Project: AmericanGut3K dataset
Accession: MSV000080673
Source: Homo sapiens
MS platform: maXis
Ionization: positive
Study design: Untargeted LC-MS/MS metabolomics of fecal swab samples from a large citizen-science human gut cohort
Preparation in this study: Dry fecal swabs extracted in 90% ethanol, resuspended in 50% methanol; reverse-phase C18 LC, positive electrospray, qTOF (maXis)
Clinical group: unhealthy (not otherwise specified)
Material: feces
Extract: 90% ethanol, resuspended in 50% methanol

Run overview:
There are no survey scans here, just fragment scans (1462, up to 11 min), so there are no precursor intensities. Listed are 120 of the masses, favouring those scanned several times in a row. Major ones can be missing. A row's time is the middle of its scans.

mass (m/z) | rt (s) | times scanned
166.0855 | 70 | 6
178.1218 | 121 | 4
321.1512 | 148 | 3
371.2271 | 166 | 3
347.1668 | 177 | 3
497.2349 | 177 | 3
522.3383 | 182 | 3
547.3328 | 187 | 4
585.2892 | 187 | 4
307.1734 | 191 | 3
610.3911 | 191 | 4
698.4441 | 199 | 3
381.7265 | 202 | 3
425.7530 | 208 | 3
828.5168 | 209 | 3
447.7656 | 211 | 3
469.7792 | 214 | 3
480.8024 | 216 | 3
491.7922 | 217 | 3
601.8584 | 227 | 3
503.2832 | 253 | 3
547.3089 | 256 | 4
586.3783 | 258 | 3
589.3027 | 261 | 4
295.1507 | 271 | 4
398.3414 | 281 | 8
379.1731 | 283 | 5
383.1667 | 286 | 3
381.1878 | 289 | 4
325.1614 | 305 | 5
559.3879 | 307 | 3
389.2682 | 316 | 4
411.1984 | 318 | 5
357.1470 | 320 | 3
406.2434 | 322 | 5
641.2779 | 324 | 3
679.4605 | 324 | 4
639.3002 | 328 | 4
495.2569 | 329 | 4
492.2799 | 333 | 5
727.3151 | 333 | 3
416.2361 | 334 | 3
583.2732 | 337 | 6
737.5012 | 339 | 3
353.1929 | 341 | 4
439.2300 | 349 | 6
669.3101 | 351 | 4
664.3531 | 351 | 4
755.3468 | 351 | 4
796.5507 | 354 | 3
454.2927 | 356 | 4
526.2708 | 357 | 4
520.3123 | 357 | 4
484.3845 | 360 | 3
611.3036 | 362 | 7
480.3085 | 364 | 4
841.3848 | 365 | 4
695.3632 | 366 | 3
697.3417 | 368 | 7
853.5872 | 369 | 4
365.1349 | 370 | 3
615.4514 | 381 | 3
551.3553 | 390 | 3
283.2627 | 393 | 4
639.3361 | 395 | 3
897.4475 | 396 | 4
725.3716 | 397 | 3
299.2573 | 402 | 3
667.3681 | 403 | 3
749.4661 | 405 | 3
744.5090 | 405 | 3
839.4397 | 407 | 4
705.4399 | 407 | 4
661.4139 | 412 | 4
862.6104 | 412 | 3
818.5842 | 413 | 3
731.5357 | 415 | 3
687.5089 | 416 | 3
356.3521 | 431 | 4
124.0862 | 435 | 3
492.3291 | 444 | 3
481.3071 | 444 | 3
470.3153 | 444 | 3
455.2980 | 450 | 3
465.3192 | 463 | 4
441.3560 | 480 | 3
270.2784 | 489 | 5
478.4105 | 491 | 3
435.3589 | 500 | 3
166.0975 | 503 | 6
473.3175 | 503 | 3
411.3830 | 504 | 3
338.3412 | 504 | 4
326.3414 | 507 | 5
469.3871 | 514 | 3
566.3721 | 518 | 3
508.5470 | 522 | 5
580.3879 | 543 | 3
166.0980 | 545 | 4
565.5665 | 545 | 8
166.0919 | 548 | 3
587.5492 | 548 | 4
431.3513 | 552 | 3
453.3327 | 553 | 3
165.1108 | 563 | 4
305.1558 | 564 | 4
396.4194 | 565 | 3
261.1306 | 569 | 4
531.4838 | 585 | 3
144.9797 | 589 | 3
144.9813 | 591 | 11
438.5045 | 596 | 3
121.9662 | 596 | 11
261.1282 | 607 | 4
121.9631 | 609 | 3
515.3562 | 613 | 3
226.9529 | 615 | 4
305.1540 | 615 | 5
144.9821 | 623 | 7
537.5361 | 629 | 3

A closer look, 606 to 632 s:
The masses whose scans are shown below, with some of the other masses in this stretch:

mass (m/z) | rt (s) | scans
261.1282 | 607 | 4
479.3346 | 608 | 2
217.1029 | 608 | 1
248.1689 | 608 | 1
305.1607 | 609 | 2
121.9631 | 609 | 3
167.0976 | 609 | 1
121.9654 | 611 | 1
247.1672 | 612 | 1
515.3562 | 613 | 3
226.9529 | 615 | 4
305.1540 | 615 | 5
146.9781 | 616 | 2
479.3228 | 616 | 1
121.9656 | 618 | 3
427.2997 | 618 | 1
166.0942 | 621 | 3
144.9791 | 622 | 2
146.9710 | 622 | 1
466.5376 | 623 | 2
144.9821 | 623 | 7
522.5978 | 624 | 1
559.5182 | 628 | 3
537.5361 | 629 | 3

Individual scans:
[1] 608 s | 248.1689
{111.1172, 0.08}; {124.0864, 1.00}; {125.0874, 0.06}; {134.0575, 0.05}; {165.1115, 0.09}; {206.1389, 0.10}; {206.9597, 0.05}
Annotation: Tentative composition C11H23N2O4+. The selected precursor is its M+1 isotope peak.

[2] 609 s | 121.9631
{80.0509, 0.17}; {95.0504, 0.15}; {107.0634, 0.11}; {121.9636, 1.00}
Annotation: Reads as inorganic or metal-containing ion. A better scan would help confirm this.

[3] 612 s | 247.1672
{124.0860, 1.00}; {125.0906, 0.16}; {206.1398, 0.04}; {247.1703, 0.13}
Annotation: Tentative composition C12H19N6+. A better scan would help confirm this.
Peak formulas, by exact mass:
  124.0860 = C6H10N3+
  206.1398 = C10H16N5+

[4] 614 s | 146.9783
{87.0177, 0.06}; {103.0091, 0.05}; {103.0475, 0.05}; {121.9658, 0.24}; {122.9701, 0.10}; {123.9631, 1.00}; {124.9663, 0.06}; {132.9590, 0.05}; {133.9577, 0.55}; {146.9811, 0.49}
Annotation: Reads as inorganic or metal-containing ion.

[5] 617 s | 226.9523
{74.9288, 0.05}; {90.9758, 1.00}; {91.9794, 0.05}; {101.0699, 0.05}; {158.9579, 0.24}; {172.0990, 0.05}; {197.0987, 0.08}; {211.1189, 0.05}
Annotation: Reads as salt cluster ion.

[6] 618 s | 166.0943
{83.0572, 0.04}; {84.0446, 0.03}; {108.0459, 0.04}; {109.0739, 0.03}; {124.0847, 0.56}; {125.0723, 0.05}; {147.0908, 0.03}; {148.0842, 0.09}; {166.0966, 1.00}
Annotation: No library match. Candidate ion formulas, none certain: C6H13N3NaO+, score 0.36. Precursor loses H2O to 148.0842, C2H2O to 124.0847.

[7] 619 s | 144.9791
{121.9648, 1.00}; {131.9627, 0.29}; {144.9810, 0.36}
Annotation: Reads as inorganic or metal-containing ion.

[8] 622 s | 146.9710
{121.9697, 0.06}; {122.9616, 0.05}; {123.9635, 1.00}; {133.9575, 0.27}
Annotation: Reads as inorganic or metal-containing ion.

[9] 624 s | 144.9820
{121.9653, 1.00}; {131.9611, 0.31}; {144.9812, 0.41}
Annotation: Reads as inorganic or metal-containing ion.

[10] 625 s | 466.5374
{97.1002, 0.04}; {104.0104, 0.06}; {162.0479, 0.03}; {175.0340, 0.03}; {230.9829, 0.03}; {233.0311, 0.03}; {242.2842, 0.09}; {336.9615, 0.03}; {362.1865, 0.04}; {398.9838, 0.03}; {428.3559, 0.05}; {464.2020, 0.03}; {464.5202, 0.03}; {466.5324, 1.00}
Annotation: Tentative composition C32H68N+. A better scan would help confirm this.

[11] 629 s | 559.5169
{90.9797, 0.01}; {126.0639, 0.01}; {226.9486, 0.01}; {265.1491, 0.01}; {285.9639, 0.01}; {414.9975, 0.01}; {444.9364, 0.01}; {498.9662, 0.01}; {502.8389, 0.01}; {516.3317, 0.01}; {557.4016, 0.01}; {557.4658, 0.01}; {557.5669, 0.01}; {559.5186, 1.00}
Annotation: Tentative composition C34H68N2NaO2+. Another ion of the same compound would help confirm this.

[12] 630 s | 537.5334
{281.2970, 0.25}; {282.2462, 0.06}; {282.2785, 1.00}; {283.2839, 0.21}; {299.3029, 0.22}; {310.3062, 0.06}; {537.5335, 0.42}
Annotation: Likely formula C34H68N2O2 ([M+H]+, ion C34H69N2O2+). A better scan would help confirm this.
Structure candidates for C34H68N2O2 [M+H]+, most likely first:
  N-[2-(hexadecanoylamino)ethyl]hexadecanamide, CCCCCCCCCCCCCCCC(=O)NCCNC(=O)CCCCCCCCCCCCCCC: 0.45
  not listed: 0.55
Peak formulas, by exact mass:
  282.2785 = C18H36NO+
  537.5335 = C34H69N2O2+ precursor

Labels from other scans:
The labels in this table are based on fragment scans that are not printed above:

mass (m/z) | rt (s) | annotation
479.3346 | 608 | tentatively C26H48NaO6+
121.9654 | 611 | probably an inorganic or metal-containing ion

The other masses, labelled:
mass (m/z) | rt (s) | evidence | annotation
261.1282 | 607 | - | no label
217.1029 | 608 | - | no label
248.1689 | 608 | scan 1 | perhaps an isotope peak of C11H23N2O4+
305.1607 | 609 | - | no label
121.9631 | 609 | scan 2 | probably an inorganic or metal-containing ion
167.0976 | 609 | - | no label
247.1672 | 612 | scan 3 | tentatively C12H19N6+
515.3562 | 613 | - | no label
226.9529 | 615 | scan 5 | probably a salt cluster ion
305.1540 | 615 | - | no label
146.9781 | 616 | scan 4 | probably an inorganic or metal-containing ion
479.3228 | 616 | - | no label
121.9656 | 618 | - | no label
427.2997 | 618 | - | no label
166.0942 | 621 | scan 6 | no label
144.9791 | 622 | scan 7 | probably an inorganic or metal-containing ion
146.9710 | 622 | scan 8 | probably an inorganic or metal-containing ion
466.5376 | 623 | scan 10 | tentatively C32H68N+
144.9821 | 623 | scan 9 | probably an inorganic or metal-containing ion
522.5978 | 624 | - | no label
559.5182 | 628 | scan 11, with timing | probably [M+Na]+ of the molecule that gives 537.5361 (C34H68N2O2)
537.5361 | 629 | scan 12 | probably C34H68N2O2 [M+H]+

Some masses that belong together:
- At 629 s, 2 masses probably come from one molecule, C34H68N2O2: 537.5361 [M+H]+ and 559.5182 [M+Na]+.